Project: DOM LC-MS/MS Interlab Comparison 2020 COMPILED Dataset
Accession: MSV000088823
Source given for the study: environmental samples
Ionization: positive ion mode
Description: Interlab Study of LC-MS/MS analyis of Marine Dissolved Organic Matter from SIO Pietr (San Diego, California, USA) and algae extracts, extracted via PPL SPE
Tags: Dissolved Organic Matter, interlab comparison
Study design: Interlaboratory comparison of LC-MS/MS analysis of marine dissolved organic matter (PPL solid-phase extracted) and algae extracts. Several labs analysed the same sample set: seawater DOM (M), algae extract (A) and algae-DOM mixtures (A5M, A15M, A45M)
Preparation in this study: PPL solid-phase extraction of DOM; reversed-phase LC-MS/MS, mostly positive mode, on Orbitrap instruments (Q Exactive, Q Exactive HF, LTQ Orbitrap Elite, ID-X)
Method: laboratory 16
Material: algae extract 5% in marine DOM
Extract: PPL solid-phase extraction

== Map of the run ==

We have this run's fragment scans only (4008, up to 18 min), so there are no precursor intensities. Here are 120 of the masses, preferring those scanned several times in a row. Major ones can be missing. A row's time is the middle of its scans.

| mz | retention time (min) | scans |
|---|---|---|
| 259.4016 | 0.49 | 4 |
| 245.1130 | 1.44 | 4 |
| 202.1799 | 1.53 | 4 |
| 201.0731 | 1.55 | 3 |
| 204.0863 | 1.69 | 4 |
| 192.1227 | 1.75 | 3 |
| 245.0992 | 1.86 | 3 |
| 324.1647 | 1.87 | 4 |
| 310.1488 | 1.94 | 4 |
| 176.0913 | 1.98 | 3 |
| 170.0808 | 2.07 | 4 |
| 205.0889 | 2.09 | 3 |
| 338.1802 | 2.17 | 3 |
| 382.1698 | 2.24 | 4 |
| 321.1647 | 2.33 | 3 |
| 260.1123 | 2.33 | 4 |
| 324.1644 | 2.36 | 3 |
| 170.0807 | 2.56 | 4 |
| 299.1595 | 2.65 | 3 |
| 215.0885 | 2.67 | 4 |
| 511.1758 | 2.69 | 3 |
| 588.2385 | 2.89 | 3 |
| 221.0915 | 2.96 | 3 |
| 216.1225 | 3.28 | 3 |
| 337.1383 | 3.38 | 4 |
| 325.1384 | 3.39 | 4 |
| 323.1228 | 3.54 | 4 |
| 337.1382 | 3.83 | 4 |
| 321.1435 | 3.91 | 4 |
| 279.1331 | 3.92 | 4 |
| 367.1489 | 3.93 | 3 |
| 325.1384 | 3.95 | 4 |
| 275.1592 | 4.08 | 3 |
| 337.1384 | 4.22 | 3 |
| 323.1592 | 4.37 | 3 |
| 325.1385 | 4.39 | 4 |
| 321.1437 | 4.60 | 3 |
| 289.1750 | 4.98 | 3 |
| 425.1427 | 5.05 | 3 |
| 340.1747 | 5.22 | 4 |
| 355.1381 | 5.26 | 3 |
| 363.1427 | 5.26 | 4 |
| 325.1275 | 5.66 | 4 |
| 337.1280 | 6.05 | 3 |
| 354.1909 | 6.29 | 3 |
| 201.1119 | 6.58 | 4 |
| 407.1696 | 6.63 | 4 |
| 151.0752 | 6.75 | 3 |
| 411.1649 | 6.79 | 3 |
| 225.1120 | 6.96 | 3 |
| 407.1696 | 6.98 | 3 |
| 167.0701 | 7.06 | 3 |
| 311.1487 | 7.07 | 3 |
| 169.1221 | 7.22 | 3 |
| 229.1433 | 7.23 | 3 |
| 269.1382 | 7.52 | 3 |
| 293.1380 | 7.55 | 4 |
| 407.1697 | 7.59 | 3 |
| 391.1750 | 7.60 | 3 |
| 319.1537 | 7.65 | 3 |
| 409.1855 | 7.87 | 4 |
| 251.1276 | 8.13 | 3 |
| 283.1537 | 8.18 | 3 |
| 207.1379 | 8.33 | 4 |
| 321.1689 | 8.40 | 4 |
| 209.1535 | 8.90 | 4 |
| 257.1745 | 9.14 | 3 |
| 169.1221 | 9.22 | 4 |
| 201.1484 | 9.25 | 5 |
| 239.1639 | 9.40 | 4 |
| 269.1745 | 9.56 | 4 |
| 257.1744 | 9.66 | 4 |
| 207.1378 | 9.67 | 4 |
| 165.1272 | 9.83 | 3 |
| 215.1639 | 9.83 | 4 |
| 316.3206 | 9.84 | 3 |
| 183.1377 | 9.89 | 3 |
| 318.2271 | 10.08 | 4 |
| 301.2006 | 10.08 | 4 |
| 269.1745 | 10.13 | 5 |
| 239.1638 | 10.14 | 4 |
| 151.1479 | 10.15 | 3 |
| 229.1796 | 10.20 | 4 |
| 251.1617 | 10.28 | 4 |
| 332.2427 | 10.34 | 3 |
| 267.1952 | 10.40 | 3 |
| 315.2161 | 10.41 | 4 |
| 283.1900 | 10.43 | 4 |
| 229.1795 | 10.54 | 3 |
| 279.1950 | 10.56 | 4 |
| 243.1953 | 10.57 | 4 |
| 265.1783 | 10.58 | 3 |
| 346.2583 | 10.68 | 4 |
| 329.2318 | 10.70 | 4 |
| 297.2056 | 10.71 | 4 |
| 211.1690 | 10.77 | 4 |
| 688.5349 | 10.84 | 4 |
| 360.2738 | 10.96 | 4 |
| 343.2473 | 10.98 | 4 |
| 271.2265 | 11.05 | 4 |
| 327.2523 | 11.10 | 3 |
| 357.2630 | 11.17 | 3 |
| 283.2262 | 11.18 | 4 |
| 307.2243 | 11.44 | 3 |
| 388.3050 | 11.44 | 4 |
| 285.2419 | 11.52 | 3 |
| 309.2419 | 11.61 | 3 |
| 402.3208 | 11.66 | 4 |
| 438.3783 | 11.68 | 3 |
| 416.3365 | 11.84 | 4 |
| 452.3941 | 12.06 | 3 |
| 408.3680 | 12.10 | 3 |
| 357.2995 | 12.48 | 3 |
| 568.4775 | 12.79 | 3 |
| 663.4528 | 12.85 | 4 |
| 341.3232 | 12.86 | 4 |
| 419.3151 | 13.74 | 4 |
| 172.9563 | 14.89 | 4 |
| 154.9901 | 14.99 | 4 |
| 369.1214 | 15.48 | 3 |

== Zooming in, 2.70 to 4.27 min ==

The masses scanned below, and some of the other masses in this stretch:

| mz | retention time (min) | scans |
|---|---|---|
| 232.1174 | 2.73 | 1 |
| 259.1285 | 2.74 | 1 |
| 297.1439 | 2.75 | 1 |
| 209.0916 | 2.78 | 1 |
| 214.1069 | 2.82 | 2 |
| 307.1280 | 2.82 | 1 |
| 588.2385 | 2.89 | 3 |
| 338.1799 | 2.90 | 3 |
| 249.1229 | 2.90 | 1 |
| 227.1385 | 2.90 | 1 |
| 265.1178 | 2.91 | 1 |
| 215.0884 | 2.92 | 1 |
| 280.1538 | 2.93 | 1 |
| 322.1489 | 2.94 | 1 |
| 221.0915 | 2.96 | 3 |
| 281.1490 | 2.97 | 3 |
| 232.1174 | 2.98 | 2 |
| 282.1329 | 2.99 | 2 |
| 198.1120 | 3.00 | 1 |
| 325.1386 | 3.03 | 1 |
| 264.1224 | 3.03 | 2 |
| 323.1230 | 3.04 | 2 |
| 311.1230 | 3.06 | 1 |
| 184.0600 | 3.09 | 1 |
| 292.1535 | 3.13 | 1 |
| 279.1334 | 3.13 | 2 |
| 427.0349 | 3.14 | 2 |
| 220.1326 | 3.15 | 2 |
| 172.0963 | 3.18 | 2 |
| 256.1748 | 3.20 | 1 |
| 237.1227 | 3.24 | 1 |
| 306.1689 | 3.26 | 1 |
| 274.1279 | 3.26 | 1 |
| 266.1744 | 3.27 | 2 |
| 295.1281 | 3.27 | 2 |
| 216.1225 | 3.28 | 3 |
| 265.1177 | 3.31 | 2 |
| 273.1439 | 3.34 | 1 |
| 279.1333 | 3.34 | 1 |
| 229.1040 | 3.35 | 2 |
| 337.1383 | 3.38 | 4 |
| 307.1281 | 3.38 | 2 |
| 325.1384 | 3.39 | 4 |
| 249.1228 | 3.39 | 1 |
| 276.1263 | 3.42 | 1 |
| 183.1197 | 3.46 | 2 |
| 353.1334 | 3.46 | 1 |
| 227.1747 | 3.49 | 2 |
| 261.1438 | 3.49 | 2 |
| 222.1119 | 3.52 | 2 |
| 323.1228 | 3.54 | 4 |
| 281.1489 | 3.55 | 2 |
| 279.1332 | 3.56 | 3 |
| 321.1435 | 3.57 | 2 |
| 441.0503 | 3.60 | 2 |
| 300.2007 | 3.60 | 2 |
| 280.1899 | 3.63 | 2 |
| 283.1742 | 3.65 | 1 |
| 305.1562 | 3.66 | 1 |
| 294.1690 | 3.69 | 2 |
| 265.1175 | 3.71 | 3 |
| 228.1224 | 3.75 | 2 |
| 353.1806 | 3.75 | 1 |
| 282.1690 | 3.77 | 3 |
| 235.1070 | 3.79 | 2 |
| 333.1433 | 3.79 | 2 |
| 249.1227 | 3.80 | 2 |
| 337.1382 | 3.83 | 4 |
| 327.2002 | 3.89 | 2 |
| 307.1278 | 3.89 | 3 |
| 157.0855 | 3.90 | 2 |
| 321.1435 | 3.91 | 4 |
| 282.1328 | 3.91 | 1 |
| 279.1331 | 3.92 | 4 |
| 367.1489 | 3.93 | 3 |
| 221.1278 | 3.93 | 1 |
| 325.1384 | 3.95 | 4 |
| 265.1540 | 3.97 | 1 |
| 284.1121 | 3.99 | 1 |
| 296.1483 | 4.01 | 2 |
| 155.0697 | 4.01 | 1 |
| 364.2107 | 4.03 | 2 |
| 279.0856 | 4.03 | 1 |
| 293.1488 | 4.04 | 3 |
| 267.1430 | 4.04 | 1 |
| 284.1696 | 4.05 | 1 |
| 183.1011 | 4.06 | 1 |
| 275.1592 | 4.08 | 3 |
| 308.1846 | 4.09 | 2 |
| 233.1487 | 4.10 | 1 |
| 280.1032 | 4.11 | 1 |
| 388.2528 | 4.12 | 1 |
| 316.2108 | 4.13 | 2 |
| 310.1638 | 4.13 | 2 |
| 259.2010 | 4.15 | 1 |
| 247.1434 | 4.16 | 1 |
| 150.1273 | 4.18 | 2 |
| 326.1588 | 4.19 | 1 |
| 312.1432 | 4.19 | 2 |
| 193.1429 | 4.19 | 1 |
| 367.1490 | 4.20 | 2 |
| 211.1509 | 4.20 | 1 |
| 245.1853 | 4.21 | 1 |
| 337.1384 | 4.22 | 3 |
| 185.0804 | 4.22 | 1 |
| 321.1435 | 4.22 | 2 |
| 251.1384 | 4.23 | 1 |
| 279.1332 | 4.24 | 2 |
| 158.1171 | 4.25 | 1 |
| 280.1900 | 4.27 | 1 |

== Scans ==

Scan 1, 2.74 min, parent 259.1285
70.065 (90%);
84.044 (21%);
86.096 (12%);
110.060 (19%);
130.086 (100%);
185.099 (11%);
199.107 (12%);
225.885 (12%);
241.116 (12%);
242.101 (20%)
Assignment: Likely formula C11H18N2O5 ([M+H]+, ion C11H19N2O5+). Estimated probability 0.97. Class: Carboxylic acids and derivatives.
Peak formulas, by exact mass:
  242.101 C11H16NO5+ loss of NH3
  199.107 C9H15N2O3+ loss of C2H4O2
  130.086 C6H12NO2+ loss of C5H7NO3
  110.060 C6H8NO+ loss of C5H11NO4
  86.096 C5H12N+ loss of C6H7NO5
  84.044 C4H6NO+ loss of C7H13NO4
  70.065 C4H8N+ loss of C7H11NO5

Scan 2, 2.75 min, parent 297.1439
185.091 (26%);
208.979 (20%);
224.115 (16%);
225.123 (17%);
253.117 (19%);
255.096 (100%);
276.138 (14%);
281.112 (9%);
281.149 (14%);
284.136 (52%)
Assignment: Best ion formula, uncertain: C14H21N2O5+. Estimated probability 0.79.
Peak formulas, by exact mass:
  284.136 C13H20N2O5+•
  281.112 C13H17N2O5+ loss of CH4
  255.096 C11H15N2O5+ loss of C3H6
  253.117 C12H17N2O4+ loss of C2H4O
  225.123 C11H17N2O3+ loss of C3H4O2
  224.115 C11H16N2O3+•
  185.091 C8H13N2O3+ loss of C6H8O2

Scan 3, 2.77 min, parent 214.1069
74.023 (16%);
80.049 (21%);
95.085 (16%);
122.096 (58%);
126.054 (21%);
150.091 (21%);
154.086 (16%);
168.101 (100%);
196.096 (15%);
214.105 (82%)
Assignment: Level 3: C10H15NO4 | [M+H]+ | kainic acid or isomer | O=C(O)C1NCC(C(=C)C)C1CC(=O)O. Class: Organic acids and derivatives / Carboxylic acids and derivatives.
Peak formulas, by exact mass:
  214.105 precursor
  196.096 C10H14NO3+ loss of H2O
  168.101 C9H14NO2+ loss of CH2O2
  154.086 C8H12NO2+ loss of C2H4O2
  150.091 C9H12NO+ loss of CH2O2 + H2O
  126.054 C6H8NO2+ loss of C4H8O2
  122.096 C8H12N+ loss of C2H4O4
  95.085 C7H11+ loss of C3H5NO4
  80.049 C5H6N+ loss of C5H10O4
  74.023 C2H4NO2+ loss of C8H12O2

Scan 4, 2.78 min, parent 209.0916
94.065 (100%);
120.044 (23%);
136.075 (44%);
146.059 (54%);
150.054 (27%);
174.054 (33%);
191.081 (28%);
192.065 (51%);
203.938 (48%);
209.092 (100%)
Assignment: C10H12N2O3, [M+H]+: Kynurenine or an isomer (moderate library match). Nc1ccccc1C(=O)CC(N)C(=O)O. (Organooxygen compounds).
Peak formulas, by exact mass:
  209.092 precursor
  192.065 C10H10NO3+ loss of NH3
  174.054 C10H8NO2+ loss of H2O + NH3
  150.054 C8H8NO2+ loss of C2H5NO
  146.059 C9H8NO+ loss of CH5NO2
  136.075 C8H10NO+ loss of C2H3NO2
  120.044 C7H6NO+ loss of C3H7NO2
  94.065 C6H8N+ loss of C4H5NO3

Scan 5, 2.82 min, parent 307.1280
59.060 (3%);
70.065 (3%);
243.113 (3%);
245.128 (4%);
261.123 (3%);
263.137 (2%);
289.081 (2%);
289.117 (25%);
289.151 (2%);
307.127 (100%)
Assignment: Composition C15H19N2O5+; not identified further. Estimated probability 1.00.
Peak formulas, by exact mass:
  307.127 precursor
  289.117 C15H17N2O4+ loss of H2O
  261.123 C14H17N2O3+ loss of CH2O2
  245.128 C14H17N2O2+ loss of CH2O3
  243.113 C14H15N2O2+ loss of CH2O2 + H2O
  70.065 C4H8N+
  59.060 C2H7N2+

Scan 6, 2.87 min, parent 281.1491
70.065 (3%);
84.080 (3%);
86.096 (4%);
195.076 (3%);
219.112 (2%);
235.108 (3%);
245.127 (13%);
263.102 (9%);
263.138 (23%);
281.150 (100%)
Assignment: Composition C14H21N2O4+; not identified further. Estimated probability 0.95.
Peak formulas, by exact mass:
  281.150 precursor
  263.138 C14H19N2O3+ loss of H2O
  245.127 C14H17N2O2+ loss of 2 H2O
  219.112 C12H15N2O2+ loss of C2H6O2
  195.076 C9H11N2O3+ loss of C5H10O
  86.096 C5H12N+ loss of C9H9NO4
  84.080 C5H10N+ loss of C9H11NO4
  70.065 C4H8N+

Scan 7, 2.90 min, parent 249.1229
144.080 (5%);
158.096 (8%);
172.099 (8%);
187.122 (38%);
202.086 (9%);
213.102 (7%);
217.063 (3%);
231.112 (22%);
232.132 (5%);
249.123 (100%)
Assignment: Composition C13H17N2O3+; not identified further. Estimated probability 1.00.
Peak formulas, by exact mass:
  249.123 precursor
  231.112 C13H15N2O2+ loss of H2O
  213.102 C13H13N2O+ loss of 2 H2O
  202.086 C12H12NO2+ loss of CH5NO
  187.122 C12H15N2+ loss of CH2O3
  172.099 C11H12N2+•
  158.096 C11H12N+ loss of C2H5NO3
  144.080 C10H10N+ loss of C3H7NO3

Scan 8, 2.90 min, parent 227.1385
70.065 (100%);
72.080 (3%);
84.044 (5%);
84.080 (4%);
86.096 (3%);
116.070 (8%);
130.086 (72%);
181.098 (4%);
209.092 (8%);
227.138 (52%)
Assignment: Likely formula C11H18N2O3 ([M+H]+, ion C11H19N2O3+). Estimated probability 0.97. Class: Carboxylic acids and derivatives.
Peak formulas, by exact mass:
  227.138 precursor
  130.086 C6H12NO2+ loss of C5H7NO
  116.070 C5H10NO2+ loss of C6H9NO
  84.044 C4H6NO+ loss of C7H13NO2
  70.065 C4H8N+ loss of C7H11NO3

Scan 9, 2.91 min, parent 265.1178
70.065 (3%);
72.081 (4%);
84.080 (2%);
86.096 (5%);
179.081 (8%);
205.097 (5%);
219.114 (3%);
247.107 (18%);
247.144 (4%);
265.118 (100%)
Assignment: Composition C13H17N2O4+; not identified further. Estimated probability 0.98.
Peak formulas, by exact mass:
  265.118 precursor
  247.107 C13H15N2O3+ loss of H2O
  205.097 C11H13N2O2+ loss of C2H4O2
  179.081 C9H11N2O2+ loss of C4H6O2
  86.096 C5H12N+ loss of C8H5NO4
  84.080 C5H10N+ loss of C8H7NO4
  72.081 C4H10N+ loss of C9H7NO4
  70.065 C4H8N+ loss of C9H9NO4

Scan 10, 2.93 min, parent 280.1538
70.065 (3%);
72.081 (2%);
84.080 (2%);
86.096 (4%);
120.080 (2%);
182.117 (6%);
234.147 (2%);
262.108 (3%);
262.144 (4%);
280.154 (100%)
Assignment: Composition C15H22NO4+; not identified further. Estimated probability 1.00.
Peak formulas, by exact mass:
  280.154 precursor
  262.144 C15H20NO3+ loss of H2O
  182.117 C10H16NO2+ loss of C5H6O2
  120.080 C8H10N+ loss of C7H12O4
  86.096 C5H12N+ loss of C10H10O4
  84.080 C5H10N+ loss of C10H12O4
  72.081 C4H10N+
  70.065 C4H8N+

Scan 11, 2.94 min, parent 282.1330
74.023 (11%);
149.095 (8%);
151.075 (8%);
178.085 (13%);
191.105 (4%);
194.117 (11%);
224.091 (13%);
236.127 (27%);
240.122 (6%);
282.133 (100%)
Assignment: Likely formula C14H19NO5 ([M+H]+, ion C14H20NO5+). Estimated probability 0.93. Class: Carboxylic acids and derivatives.
Peak formulas, by exact mass:
  282.133 precursor
  240.122 C12H18NO4+ loss of C2H2O
  236.127 C13H18NO3+ loss of CH2O2
  224.091 C11H14NO4+ loss of C3H6O
  194.117 C11H16NO2+ loss of C3H4O3
  191.105 C12H15O2+ loss of C2H5NO3
  178.085 C10H12NO2+ loss of C4H8O3
  151.075 C9H11O2+ loss of C5H9NO3
  149.095 C10H13O+ loss of C4H7NO4
  74.023 C2H4NO2+
Possible structures for C14H19NO5 [M+H]+ (probability):
  CC(=O)C=CC=C(C)C1CNC(C(=O)O)C1CC(=O)O (in silico) 0.22
  other 0.78

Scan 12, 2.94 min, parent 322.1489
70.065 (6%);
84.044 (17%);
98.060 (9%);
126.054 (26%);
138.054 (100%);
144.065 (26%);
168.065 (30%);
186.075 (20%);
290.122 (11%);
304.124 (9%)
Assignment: Likely formula C13H23NO8 ([M+H]+, ion C13H24NO8+). Estimated probability 0.95. Class: Organooxygen compounds.
Peak formulas, by exact mass:
  290.122 C12H20NO7+ loss of CH4O
  186.075 C8H12NO4+ loss of C5H12O4
  168.065 C8H10NO3+
  144.065 C6H10NO3+ loss of C7H14O5
  138.054 C7H8NO2+
  126.054 C6H8NO2+ loss of C7H16O6
  98.060 C5H8NO+
  84.044 C4H6NO+
  70.065 C4H8N+

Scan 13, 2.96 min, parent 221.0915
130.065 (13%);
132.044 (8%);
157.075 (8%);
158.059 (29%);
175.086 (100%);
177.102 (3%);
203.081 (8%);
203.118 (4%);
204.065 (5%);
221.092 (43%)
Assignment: Likely formula C11H12N2O3 ([M+H]+, ion C11H13N2O3+). Estimated probability 0.95. Class: Indoles and derivatives.
Peak formulas, by exact mass:
  221.092 precursor
  204.065 C11H10NO3+ loss of NH3
  203.081 C11H11N2O2+ loss of H2O
  175.086 C10H11N2O+ loss of CH2O2
  158.059 C10H8NO+ loss of CH5NO2
  157.075 C10H9N2+ loss of CH2O2 + H2O
  132.044 C8H6NO+ loss of C3H7NO2
  130.065 C9H8N+ loss of C2H5NO3
Possible structures for C11H12N2O3 [M+H]+ (probability):
  Oxindolylalanine, NC(CC1C(=O)Nc2ccccc21)C(=O)O 0.37
  O=C(O)C1CC2c3ccccc3NOC2N1 0.04
  2-(3-amino-2-oxo-3,4-dihydro-1H-quinolin-4-yl)acetic acid, NC1C(=O)Nc2ccccc2C1CC(=O)O 0.04
  O=C(O)C1CC2(O)c3ccccc3NC2N1 0.03
  other 0.52

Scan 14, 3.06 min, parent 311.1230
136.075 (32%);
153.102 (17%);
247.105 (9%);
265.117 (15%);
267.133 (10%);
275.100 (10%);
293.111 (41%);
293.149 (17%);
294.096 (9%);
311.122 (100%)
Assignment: Likely formula C14H18N2O6 ([M+H]+, ion C14H19N2O6+). This scan alone may not settle the call. Estimated probability 0.77.
Peak formulas, by exact mass:
  311.122 precursor
  294.096 C14H16NO6+ loss of NH3
  267.133 C13H19N2O4+ loss of CO2
  265.117 C13H17N2O4+ loss of CH2O2
  153.102 C8H13N2O+ loss of C6H6O5
  136.075 C8H10NO+ loss of C6H9NO5
Possible structures for C14H18N2O6 [M+H]+ (probability):
  O=C(O)CCCCN=CC=C1C=C(C(=O)O)NC(C(=O)O)C1 0.24
  Glutamyltyrosine, NC(CCC(=O)NC(Cc1ccc(O)cc1)C(=O)O)C(=O)O 0.05
  other 0.71

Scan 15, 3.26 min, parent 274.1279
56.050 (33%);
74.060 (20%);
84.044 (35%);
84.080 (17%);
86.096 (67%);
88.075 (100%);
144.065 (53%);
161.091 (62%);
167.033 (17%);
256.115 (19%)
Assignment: Likely formula C12H19NO6 ([M+H]+, ion C12H20NO6+). Estimated probability 0.81.
Peak formulas, by exact mass:
  144.065 C6H10NO3+ loss of C6H10O3
  88.075 C4H10NO+ loss of C8H10O5
  86.096 C5H12N+ loss of C7H8O6
  84.080 C5H10N+ loss of C7H10O6
  84.044 C4H6NO+ loss of C8H14O5
  74.060 C3H8NO+
  56.050 C3H6N+

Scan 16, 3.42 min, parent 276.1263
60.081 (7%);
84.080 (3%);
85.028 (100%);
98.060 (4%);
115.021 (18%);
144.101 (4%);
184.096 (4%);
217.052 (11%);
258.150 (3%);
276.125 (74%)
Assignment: Best ion formula, uncertain: C12H22NO4S+. Estimated probability 0.88.
Peak formulas, by exact mass:
  276.125 precursor
  217.052 C9H13O4S+ loss of C3H9N
  144.101 C7H14NO2+ loss of C5H8O2S
  115.021 C5H7OS+ loss of C7H15NO3
  85.028 C4H5O2+ loss of C8H17NO2S
  60.081 C3H10N+

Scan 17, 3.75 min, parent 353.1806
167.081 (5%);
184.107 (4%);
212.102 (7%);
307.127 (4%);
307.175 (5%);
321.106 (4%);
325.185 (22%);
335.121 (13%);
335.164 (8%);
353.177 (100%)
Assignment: Mass differences fit CO to 325.185, CH2O2 to 307.175.

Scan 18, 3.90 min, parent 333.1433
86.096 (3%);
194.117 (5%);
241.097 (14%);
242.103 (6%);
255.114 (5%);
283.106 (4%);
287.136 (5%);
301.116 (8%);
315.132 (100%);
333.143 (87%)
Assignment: Likely formula C17H20N2O5 ([M+H]+, ion C17H21N2O5+). Estimated probability 0.90.
Peak formulas, by exact mass:
  333.143 precursor
  315.132 C17H19N2O4+ loss of H2O
  283.106 C16H15N2O3+
  241.097 C14H13N2O2+ loss of C3H8O3
  194.117 C11H16NO2+ loss of C6H5NO3

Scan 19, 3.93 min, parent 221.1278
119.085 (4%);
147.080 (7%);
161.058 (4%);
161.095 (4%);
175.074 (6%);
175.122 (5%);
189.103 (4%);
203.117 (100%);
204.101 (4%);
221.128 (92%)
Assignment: Likely formula C12H16N2O2 ([M+H]+, ion C12H17N2O2+). Estimated probability 0.85.
Peak formulas, by exact mass:
  221.128 precursor
  203.117 C12H15N2O+ loss of H2O
  175.122 C11H15N2+ loss of CH2O2
  161.095 C11H13O+ loss of CH4N2O
  147.080 C10H11O+ loss of C2H6N2O

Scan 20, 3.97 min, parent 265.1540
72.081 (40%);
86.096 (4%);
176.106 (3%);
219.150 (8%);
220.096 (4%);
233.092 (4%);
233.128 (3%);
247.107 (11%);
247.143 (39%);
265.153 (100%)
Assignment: Composition C14H21N2O3+; not identified further. Estimated probability 0.99.
Peak formulas, by exact mass:
  265.153 precursor
  247.143 C14H19N2O2+ loss of H2O
  233.128 C13H17N2O2+ loss of CH4O
  220.096 C12H14NO3+ loss of C2H7N
  176.106 C11H14NO+ loss of C3H7NO2
  86.096 C5H12N+ loss of C9H9NO3
  72.081 C4H10N+ loss of C10H11NO3

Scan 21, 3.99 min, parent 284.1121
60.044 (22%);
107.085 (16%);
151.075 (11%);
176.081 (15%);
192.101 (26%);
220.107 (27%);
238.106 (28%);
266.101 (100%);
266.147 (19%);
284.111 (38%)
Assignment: Likely formula C13H17NO6 ([M+H]+, ion C13H18NO6+). Estimated probability 0.87.
Peak formulas, by exact mass:
  284.111 precursor
  266.101 C13H16NO5+ loss of H2O
  238.106 C12H16NO4+ loss of CH2O2
  192.101 C11H14NO2+ loss of C2H4O4
  151.075 C9H11O2+ loss of C4H7NO4
  107.085 C8H11+ loss of C5H7NO6
  60.044 C2H6NO+

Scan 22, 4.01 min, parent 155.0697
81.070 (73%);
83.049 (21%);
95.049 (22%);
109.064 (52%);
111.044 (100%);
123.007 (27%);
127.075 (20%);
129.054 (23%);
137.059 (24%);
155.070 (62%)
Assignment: Composition C8H11O3+; not identified further. Estimated probability 1.00.
Peak formulas, by exact mass:
  155.070 precursor
  137.059 C8H9O2+ loss of H2O
  129.054 C6H9O3+ loss of C2H2
  127.075 C7H11O2+ loss of CO
  111.044 C6H7O2+ loss of C2H4O
  109.064 C7H9O+ loss of CH2O2
  95.049 C6H7O+ loss of C2H4O2
  83.049 C5H7O+ loss of C3H4O2
  81.070 C6H9+ loss of C2H2O3

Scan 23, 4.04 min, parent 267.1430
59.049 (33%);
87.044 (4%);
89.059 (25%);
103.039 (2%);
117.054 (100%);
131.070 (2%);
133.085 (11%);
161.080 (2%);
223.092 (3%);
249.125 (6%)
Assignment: Likely formula C11H22O7 ([M+H]+, ion C11H23O7+). Estimated probability 0.97. Class: Carboxylic acids and derivatives.
Peak formulas, by exact mass:
  133.085 C6H13O3+ loss of C5H10O4
  117.054 C5H9O3+ loss of C6H14O4
  89.059 C4H9O2+ loss of C7H14O5
  59.049 C3H7O+
Possible structures for C11H22O7 [M+H]+ (probability):
  COC(=O)COCCOCCOCCOCCO 0.22
  other 0.78

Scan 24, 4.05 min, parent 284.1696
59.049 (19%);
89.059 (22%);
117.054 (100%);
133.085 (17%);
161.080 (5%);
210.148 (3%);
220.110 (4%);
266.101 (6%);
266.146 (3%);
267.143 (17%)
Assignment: Elutes with scan 23, and together they fit one molecule, C11H22O7, as [M+H]+ there and [M+NH4]+ here. That would make the ion C11H26NO7+.
Peak formulas, by exact mass:
  267.143 C11H23O7+ loss of NH3
  133.085 C6H13O3+ loss of C5H13NO4
  117.054 C5H9O3+
  89.059 C4H9O2+ loss of C7H17NO5
  59.049 C3H7O+
Possible structures for C11H22O7 [M+NH4]+ (probability):
  COC(=O)COCCOCCOCCOCCO 0.19
  other 0.81

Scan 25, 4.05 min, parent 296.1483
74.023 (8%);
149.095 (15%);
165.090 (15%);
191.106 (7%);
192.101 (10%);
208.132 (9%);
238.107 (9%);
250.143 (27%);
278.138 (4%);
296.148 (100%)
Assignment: Likely formula C15H21NO5 ([M+H]+, ion C15H22NO5+). Estimated probability 0.89.
Peak formulas, by exact mass:
  296.148 precursor
  278.138 C15H20NO4+ loss of H2O
  250.143 C14H20NO3+ loss of CH2O2
  238.107 C12H16NO4+ loss of C3H6O
  208.132 C12H18NO2+ loss of C3H4O3
  192.101 C11H14NO2+ loss of C4H8O3
  191.106 C12H15O2+ loss of C3H7NO3
  165.090 C10H13O2+ loss of C5H9NO3
  149.095 C10H13O+ loss of C5H9NO4
  74.023 C2H4NO2+

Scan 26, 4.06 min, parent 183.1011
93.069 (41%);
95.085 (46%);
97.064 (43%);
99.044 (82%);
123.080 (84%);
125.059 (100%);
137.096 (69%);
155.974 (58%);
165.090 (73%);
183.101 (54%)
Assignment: Composition C10H15O3+; not identified further. Estimated probability 1.00.
Peak formulas, by exact mass:
  183.101 precursor
  165.090 C10H13O2+ loss of H2O
  137.096 C9H13O+ loss of CH2O2
  125.059 C7H9O2+ loss of C3H6O
  123.080 C8H11O+ loss of C2H4O2
  99.044 C5H7O2+ loss of C5H8O
  97.064 C6H9O+ loss of C4H6O2
  95.085 C7H11+ loss of C3H4O3
  93.069 C7H9+ loss of C3H6O3

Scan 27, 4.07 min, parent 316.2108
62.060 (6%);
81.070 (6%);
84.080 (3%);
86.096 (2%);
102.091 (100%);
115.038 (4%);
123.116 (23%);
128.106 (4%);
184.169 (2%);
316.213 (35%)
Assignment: Likely formula C16H29NO5 ([M+H]+, ion C16H30NO5+). Estimated probability 0.91. Class: Fatty Acyls.
Peak formulas, by exact mass:
  316.213 precursor
  128.106 C7H14NO+ loss of C9H16O4
  123.116 C9H15+ loss of C7H15NO5
  115.038 C5H7O3+
  102.091 C5H12NO+
  81.070 C6H9+
  62.060 C2H8NO+
Possible structures for C16H29NO5 [M+H]+ (probability):
  COC(=O)CCC(=O)OCCN1C(C)(C)CC(O)CC1(C)C 0.10
  CC1(C)CC(OC(=O)CCCC(=O)O)CC(C)(C)N1CCO (in silico) 0.03
  COC(=O)CCC(=O)OC1CC(C)(C)N(CCO)C(C)(C)C1 (in silico) 0.03
  other 0.84

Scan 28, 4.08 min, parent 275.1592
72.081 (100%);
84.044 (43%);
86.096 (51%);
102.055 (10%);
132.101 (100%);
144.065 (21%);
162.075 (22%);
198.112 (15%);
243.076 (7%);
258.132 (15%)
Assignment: Likely formula C12H22N2O5 ([M+H]+, ion C12H23N2O5+). Estimated probability 0.97. Class: Carboxylic acids and derivatives.
Peak formulas, by exact mass:
  258.132 C12H20NO5+ loss of NH3
  198.112 C10H16NO3+ loss of C2H7NO2
  162.075 C6H12NO4+ loss of C6H11NO
  144.065 C6H10NO3+ loss of C6H13NO2
  132.101 C6H14NO2+ loss of C6H9NO3
  102.055 C4H8NO2+ loss of C8H15NO3
  86.096 C5H12N+ loss of C7H11NO5
  84.044 C4H6NO+ loss of C8H17NO4
  72.081 C4H10N+
Possible structures for C12H22N2O5 [M+H]+ (probability):
  COC(=O)C(N)CCC(=O)NC(C(=O)OC)C(C)C (in silico) 0.14
  other 0.86

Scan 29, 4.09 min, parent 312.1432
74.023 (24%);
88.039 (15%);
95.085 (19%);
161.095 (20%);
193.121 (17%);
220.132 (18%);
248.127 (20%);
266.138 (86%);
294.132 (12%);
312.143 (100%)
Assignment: Neutral formula C15H21NO6 ([M+H]+); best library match 3-Pyrrolidineacetic acid, 2-carboxy-4-[(1Z,3E,5R)-5-carboxy-1-methyl-1,3-hexadien-1-yl]-, (2S,3S,4S)-, SMILES CC(=CC=CC(C)C(=O)O)C1CNC(C(=O)O)C1CC(=O)O. Compound class: Organic acids and derivatives / Carboxylic acids and derivatives.
Peak formulas, by exact mass:
  312.143 precursor
  294.132 C15H20NO5+ loss of H2O
  266.138 C14H20NO4+ loss of CH2O2
  248.127 C14H18NO3+ loss of CH2O2 + H2O
  220.132 C13H18NO2+ loss of C2H4O4
  193.121 C12H17O2+ loss of C3H5NO4
  161.095 C11H13O+ loss of C4H9NO5
  95.085 C7H11+
  88.039 C3H6NO2+
  74.023 C2H4NO2+

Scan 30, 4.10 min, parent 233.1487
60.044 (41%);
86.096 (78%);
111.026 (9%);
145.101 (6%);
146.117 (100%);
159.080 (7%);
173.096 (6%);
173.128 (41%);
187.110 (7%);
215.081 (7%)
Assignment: Likely formula C10H20N2O4 ([M+H]+, ion C10H21N2O4+). Estimated probability 0.96. Class: Carboxylic acids and derivatives.
Peak formulas, by exact mass:
  173.128 C8H17N2O2+ loss of C2H4O2
  146.117 C7H16NO2+ loss of C3H5NO2
  86.096 C5H12N+ loss of C5H9NO4
  60.044 C2H6NO+ loss of C8H15NO3
Possible structures for C10H20N2O4 [M+H]+ (probability):
  CCC(C)C(NC(=O)C(N)CO)C(=O)OC (in silico) 0.12
  other 0.88

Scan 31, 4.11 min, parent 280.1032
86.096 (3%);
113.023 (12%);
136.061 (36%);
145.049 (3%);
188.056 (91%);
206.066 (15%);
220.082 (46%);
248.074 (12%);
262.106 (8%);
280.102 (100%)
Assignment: Likely formula C11H13N5O4 ([M+H]+, ion C11H14N5O4+). Estimated probability 0.97. Class: Carboxylic acids and derivatives.
Peak formulas, by exact mass:
  280.102 precursor
  220.082 C9H10N5O2+ loss of C2H4O2
  206.066 C8H8N5O2+ loss of C3H6O2
  188.056 C8H6N5O+ loss of C3H8O3
  136.061 C5H6N5+ loss of C6H8O4
  113.023 C5H5O3+ loss of C6H9N5O
Possible structures for C11H13N5O4 [M+H]+ (probability):
  COC(=O)CC(Nc1ncnc2nc[nH]c12)C(=O)OC (in silico) 0.17
  other 0.83

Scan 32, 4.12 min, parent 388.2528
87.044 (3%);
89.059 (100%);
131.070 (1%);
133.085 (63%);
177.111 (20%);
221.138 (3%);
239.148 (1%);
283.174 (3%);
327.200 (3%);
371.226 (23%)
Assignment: C16H34O9, seen as [M+NH4]+; assigned to Octaethylene glycol, OCCOCCOCCOCCOCCOCCOCCOCCO. Estimated probability 0.91. Class: Organooxygen compounds.
Peak formulas, by exact mass:
  371.226 C16H35O9+ loss of NH3
  177.111 C8H17O4+ (*CCOCCOCCOCCO)
  133.085 C6H13O3+ (*CCOCCOCCO)
  89.059 C4H9O2+ (*CCOCCO)
Possible structures for C16H34O9 [M+NH4]+ (probability):
  Octaethylene glycol, OCCOCCOCCOCCOCCOCCOCCOCCO 0.91
  other 0.09

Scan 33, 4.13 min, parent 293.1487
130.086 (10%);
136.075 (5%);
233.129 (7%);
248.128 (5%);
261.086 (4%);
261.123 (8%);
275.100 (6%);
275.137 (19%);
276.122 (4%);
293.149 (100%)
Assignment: Best ion formula, uncertain: C15H21N2O4+. Estimated probability 0.66.
Peak formulas, by exact mass:
  293.149 precursor
  276.122 C15H18NO4+ loss of NH3
  275.137 C15H19N2O3+ loss of H2O
  261.123 C14H17N2O3+ loss of CH4O
  248.128 C14H18NO3+ loss of CH3NO
  233.129 C13H17N2O2+ loss of C2H4O2
  136.075 C8H10NO+ loss of C7H11NO3
  130.086 C6H12NO2+ loss of C9H9NO2

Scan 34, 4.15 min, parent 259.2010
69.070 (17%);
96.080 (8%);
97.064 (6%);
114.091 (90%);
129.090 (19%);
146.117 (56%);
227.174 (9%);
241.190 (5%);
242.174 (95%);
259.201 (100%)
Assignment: Likely formula C13H26N2O3 ([M+H]+, ion C13H27N2O3+). Estimated probability 0.99. Class: Fatty Acyls.
Peak formulas, by exact mass:
  259.201 precursor
  242.174 C13H24NO3+ loss of NH3
  241.190 C13H25N2O2+ loss of H2O
  227.174 C12H23N2O2+ loss of CH4O
  146.117 C7H16NO2+ loss of C6H11NO
  129.090 C7H13O2+ loss of C6H14N2O
  114.091 C6H12NO+ loss of C7H15NO2
  97.064 C6H9O+ loss of C7H18N2O2
  96.080 C6H10N+ loss of C7H17NO3
  69.070 C5H9+ loss of C8H18N2O3
Possible structures for C13H26N2O3 [M+H]+ (probability):
  methyl 6-(6-aminohexanoylamino)hexanoate, COC(=O)CCCCCNC(=O)CCCCCN (in silico) 0.14
  other 0.86

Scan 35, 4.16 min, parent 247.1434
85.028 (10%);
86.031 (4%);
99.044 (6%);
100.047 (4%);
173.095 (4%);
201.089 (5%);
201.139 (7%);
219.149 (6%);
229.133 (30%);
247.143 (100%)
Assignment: Composition C14H19N2O2+; not identified further. Estimated probability 0.98.
Peak formulas, by exact mass:
  247.143 precursor
  229.133 C14H17N2O+ loss of H2O
  219.149 C13H19N2O+ loss of CO
  173.095 C12H13O+ loss of C2H6N2O
  99.044 C5H7O2+ loss of C9H12N2
  85.028 C4H5O2+ loss of C10H14N2

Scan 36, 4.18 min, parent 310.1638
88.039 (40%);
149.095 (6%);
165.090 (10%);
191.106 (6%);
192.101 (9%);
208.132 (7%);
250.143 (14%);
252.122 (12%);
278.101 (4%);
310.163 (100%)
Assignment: Composition C16H24NO5+; not identified further. Estimated probability 1.00.
Peak formulas, by exact mass:
  310.163 precursor
  252.122 C13H18NO4+ loss of C3H6O
  250.143 C14H20NO3+ loss of C2H4O2
  208.132 C12H18NO2+ loss of C4H6O3
  192.101 C11H14NO2+ loss of C5H10O3
  191.106 C12H15O2+ loss of C4H9NO3
  165.090 C10H13O2+ loss of C6H11NO3
  149.095 C10H13O+ loss of C6H11NO4
  88.039 C3H6NO2+

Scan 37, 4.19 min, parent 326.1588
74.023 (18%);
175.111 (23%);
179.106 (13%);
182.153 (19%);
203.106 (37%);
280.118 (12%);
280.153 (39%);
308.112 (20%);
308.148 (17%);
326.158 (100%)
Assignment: Likely formula C16H23NO6 ([M+H]+, ion C16H24NO6+). Estimated probability 0.94. Class: Carboxylic acids and derivatives.
Peak formulas, by exact mass:
  326.158 precursor
  308.148 C16H22NO5+ loss of H2O
  280.153 C15H22NO4+ loss of CH2O2
  280.118 C14H18NO5+ loss of C2H6O
  203.106 C13H15O2+ loss of C3H9NO4
  182.153 C11H20NO+ loss of C5H4O5
  179.106 C11H15O2+ loss of C5H9NO4
  175.111 C12H15O+ loss of C4H9NO5
  74.023 C2H4NO2+

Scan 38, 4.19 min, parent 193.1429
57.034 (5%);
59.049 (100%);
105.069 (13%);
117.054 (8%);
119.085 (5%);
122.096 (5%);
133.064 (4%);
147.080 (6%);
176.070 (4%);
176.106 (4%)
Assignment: Likely formula C9H20O4 ([M+H]+, ion C9H21O4+). Estimated probability 0.96. Class: Organooxygen compounds.
Peak formulas, by exact mass:
  105.069 C8H9+
  59.049 C3H7O+ loss of C6H14O3
  57.034 C3H5O+
Possible structures for C9H20O4 [M+H]+ (probability):
  2-[2-(2-hydroxypropoxy)propoxy]propan-1-ol, CC(O)COC(C)COC(C)CO 0.33
  3-[3-(3-hydroxypropoxy)propoxy]propan-1-ol, OCCCOCCCOCCCO 0.07
  other 0.60

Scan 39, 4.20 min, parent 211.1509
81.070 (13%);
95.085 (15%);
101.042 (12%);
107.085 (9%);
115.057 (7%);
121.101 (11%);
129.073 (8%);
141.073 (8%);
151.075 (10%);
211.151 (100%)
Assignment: Composition C13H23S+; not identified further. Estimated probability 0.99.
Peak formulas, by exact mass:
  211.151 precursor
  141.073 C8H13S+ loss of C5H10
  129.073 C7H13S+ loss of C6H10
  121.101 C9H13+ loss of C4H10S
  115.057 C6H11S+ loss of C7H12
  107.085 C8H11+ loss of C5H12S
  101.042 C5H9S+ loss of C8H14
  95.085 C7H11+ loss of C6H12S
  81.070 C6H9+ loss of C7H14S

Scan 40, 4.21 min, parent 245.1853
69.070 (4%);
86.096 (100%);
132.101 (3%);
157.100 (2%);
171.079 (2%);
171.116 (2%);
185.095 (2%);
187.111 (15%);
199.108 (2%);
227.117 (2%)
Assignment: Likely formula C12H24N2O3 ([M+H]+, ion C12H25N2O3+). Estimated probability 0.96. Class: Carboxylic acids and derivatives.
Peak formulas, by exact mass:
  86.096 C5H12N+ loss of C7H13NO3
  69.070 C5H9+ loss of C7H16N2O3
Possible structures for C12H24N2O3 [M+H]+ (probability):
  Leucylleucine, CC(C)CC(N)C(=O)NC(CC(C)C)C(=O)O 0.04
  Isoleucylisoleucine, CCC(C)C(N)C(=O)NC(C(=O)O)C(C)CC 0.04
  H-Leu-Ile-OH, CCC(C)C(NC(=O)C(N)CC(C)C)C(=O)O 0.03
  other 0.89

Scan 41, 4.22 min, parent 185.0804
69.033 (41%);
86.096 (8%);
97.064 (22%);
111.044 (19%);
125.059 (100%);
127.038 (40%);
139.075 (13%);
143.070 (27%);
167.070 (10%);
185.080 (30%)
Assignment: Likely formula C9H12O4 ([M+H]+, ion C9H13O4+). Estimated probability 0.78.
Peak formulas, by exact mass:
  185.080 precursor
  167.070 C9H11O3+ loss of H2O
  143.070 C7H11O3+ loss of C2H2O
  139.075 C8H11O2+ loss of CH2O2
  127.038 C6H7O3+ loss of C3H6O
  125.059 C7H9O2+ loss of C2H4O2
  111.044 C6H7O2+ loss of C3H6O2
  97.064 C6H9O+ loss of C3H4O3
  69.033 C4H5O+ loss of C5H8O3

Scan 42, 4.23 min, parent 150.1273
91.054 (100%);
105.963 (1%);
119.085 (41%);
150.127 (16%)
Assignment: Composition C10H16N+; not identified further. Estimated probability 1.00. Class: Benzene and substituted derivatives.
Peak formulas, by exact mass:
  150.127 precursor
  119.085 C9H11+ loss of CH5N
  91.054 C7H7+ loss of C3H9N

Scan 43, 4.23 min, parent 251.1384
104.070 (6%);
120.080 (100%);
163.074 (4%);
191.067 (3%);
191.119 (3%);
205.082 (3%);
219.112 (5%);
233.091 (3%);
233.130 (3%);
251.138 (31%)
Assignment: Likely formula C13H18N2O3 ([M+H]+, ion C13H19N2O3+). Estimated probability 0.95. Class: Carboxylic acids and derivatives.
Peak formulas, by exact mass:
  251.138 precursor
  219.112 C12H15N2O2+ loss of CH4O
  120.080 C8H10N+ loss of C5H9NO3
  104.070 C4H10NO2+ loss of C9H9NO
Possible structures for C13H18N2O3 [M+H]+ (probability):
  COC(=O)C(C)NC(=O)C(N)Cc1ccccc1 0.13
  other 0.87

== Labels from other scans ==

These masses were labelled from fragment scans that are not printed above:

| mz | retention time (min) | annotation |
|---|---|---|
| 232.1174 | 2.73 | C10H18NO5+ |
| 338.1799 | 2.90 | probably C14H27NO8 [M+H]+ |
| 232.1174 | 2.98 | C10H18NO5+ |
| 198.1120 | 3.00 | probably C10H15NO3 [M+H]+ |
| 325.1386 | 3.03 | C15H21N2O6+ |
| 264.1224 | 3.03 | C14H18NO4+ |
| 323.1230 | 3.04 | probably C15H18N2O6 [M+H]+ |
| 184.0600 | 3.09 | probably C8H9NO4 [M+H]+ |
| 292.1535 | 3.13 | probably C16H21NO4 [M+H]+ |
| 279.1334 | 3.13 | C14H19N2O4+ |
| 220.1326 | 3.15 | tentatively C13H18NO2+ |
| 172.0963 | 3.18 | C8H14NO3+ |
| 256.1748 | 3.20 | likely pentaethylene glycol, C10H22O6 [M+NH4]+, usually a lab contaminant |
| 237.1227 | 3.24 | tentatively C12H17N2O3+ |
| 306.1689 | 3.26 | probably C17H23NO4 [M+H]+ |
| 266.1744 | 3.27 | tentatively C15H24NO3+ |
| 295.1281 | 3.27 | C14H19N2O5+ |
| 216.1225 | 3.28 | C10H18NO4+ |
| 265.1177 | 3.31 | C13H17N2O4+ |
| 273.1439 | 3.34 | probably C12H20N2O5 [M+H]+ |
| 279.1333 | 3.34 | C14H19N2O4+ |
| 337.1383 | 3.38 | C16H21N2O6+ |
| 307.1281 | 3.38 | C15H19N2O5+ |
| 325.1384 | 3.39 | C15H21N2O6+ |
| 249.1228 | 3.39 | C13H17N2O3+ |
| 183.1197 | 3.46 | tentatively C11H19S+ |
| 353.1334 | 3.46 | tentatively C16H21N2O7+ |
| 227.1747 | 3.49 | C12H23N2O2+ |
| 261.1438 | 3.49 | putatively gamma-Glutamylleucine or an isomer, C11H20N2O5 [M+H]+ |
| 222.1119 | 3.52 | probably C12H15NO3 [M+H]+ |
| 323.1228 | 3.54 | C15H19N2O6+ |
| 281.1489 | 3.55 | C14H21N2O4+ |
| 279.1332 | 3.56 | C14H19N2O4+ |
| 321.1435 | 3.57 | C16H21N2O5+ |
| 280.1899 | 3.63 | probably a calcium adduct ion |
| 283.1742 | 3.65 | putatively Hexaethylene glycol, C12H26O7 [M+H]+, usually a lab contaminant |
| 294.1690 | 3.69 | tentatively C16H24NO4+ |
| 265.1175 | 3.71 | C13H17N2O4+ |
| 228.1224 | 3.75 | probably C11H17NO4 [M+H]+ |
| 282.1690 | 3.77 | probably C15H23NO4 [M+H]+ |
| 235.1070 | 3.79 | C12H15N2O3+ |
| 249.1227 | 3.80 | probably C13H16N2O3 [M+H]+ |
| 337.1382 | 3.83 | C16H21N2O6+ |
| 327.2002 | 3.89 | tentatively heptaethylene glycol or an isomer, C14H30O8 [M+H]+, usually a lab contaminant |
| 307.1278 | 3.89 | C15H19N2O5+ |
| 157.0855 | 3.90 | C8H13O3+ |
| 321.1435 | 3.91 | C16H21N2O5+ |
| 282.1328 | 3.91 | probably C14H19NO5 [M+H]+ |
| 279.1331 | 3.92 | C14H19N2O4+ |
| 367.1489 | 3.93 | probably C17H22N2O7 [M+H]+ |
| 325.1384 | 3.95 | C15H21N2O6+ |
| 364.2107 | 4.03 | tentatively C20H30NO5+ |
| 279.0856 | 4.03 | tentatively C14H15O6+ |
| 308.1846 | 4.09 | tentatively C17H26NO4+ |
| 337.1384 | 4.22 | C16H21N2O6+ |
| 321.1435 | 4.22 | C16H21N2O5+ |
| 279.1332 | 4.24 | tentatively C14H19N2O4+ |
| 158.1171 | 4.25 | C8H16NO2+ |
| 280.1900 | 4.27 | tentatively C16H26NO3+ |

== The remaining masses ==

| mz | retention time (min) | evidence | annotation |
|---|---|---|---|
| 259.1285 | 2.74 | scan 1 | probably C11H18N2O5 [M+H]+ |
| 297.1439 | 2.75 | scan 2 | tentatively C14H21N2O5+ |
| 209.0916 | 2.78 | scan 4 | tentatively Kynurenine or an isomer, C10H12N2O3 [M+H]+ |
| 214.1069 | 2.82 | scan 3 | tentatively kainic acid or an isomer, C10H15NO4 [M+H]+ |
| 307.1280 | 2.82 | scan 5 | C15H19N2O5+ |
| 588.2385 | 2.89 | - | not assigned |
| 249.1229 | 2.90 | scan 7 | C13H17N2O3+ |
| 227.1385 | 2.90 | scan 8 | probably C11H18N2O3 [M+H]+ |
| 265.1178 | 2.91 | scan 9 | C13H17N2O4+ |
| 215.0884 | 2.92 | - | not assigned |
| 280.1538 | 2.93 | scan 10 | C15H22NO4+ |
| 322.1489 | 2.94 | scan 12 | probably C13H23NO8 [M+H]+ |
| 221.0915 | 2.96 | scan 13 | probably C11H12N2O3 [M+H]+ |
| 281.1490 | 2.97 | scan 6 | C14H21N2O4+ |
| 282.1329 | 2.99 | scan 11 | probably C14H19NO5 [M+H]+ |
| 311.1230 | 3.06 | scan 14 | probably C14H18N2O6 [M+H]+ |
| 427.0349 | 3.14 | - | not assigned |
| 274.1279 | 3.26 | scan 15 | probably C12H19NO6 [M+H]+ |
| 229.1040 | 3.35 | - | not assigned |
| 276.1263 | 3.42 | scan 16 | tentatively C12H22NO4S+ |
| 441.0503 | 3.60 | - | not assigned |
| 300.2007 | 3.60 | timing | probably [M+NH4]+ of the molecule that gives 283.1742 (putatively Hexaethylene glycol), usually a lab contaminant |
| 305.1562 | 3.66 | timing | probably [M+Na]+ of the molecule that gives 283.1742 (putatively Hexaethylene glycol), usually a lab contaminant |
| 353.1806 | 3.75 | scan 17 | not assigned |
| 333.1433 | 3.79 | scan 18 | probably C17H20N2O5 [M+H]+ |
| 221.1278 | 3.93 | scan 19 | probably C12H16N2O2 [M+H]+ |
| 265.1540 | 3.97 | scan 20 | C14H21N2O3+ |
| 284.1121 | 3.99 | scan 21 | probably C13H17NO6 [M+H]+ |
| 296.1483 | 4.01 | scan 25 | probably C15H21NO5 [M+H]+ |
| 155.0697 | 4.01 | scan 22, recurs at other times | C8H11O3+ (perhaps background, or a peak's tail) |
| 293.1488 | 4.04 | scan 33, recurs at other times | tentatively C15H21N2O4+ (perhaps background, or a peak's tail) |
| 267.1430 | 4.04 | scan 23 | probably C11H22O7 [M+H]+ |
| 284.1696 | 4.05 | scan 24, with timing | probably [M+NH4]+ of the molecule that gives 267.1430 (C11H22O7) |
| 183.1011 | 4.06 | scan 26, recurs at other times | C10H15O3+ (perhaps background, or a peak's tail) |
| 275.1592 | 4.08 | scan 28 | probably C12H22N2O5 [M+H]+ |
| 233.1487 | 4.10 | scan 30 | probably C10H20N2O4 [M+H]+ |
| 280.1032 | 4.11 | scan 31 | probably C11H13N5O4 [M+H]+ |
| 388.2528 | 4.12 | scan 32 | Octaethylene glycol, C16H34O9 [M+NH4]+, usually a lab contaminant |
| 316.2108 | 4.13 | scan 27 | probably C16H29NO5 [M+H]+ |
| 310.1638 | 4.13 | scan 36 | C16H24NO5+ |
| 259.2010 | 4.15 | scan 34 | probably C13H26N2O3 [M+H]+ |
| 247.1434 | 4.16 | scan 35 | C14H19N2O2+ |
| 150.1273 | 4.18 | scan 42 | C10H16N+ |
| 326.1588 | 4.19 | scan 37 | probably C16H23NO6 [M+H]+ |
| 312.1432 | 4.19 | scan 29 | putatively 3-Pyrrolidineacetic acid, 2-carboxy-4-[(1Z,3E,5R)-5-carboxy-1-methyl-1,3-hexadien-1-yl]-, (2S,3S,4S)-, C15H21NO6 [M+H]+ |
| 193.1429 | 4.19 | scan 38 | probably C9H20O4 [M+H]+ |
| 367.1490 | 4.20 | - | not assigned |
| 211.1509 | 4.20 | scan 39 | C13H23S+ |
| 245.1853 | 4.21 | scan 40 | probably C12H24N2O3 [M+H]+ |
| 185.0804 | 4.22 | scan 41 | probably C9H12O4 [M+H]+ |
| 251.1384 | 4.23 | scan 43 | probably C13H18N2O3 [M+H]+ |

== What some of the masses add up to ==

- At 3.65 min, 3 masses probably come from one molecule, putatively Hexaethylene glycol (C12H26O7), usually a lab contaminant: 283.1742 [M+H]+, 305.1562 [M+Na]+ and 300.2007 [M+NH4]+.
- At 4.04 min, 2 masses probably come from one molecule, C11H22O7: 267.1430 [M+H]+ and 284.1696 [M+NH4]+.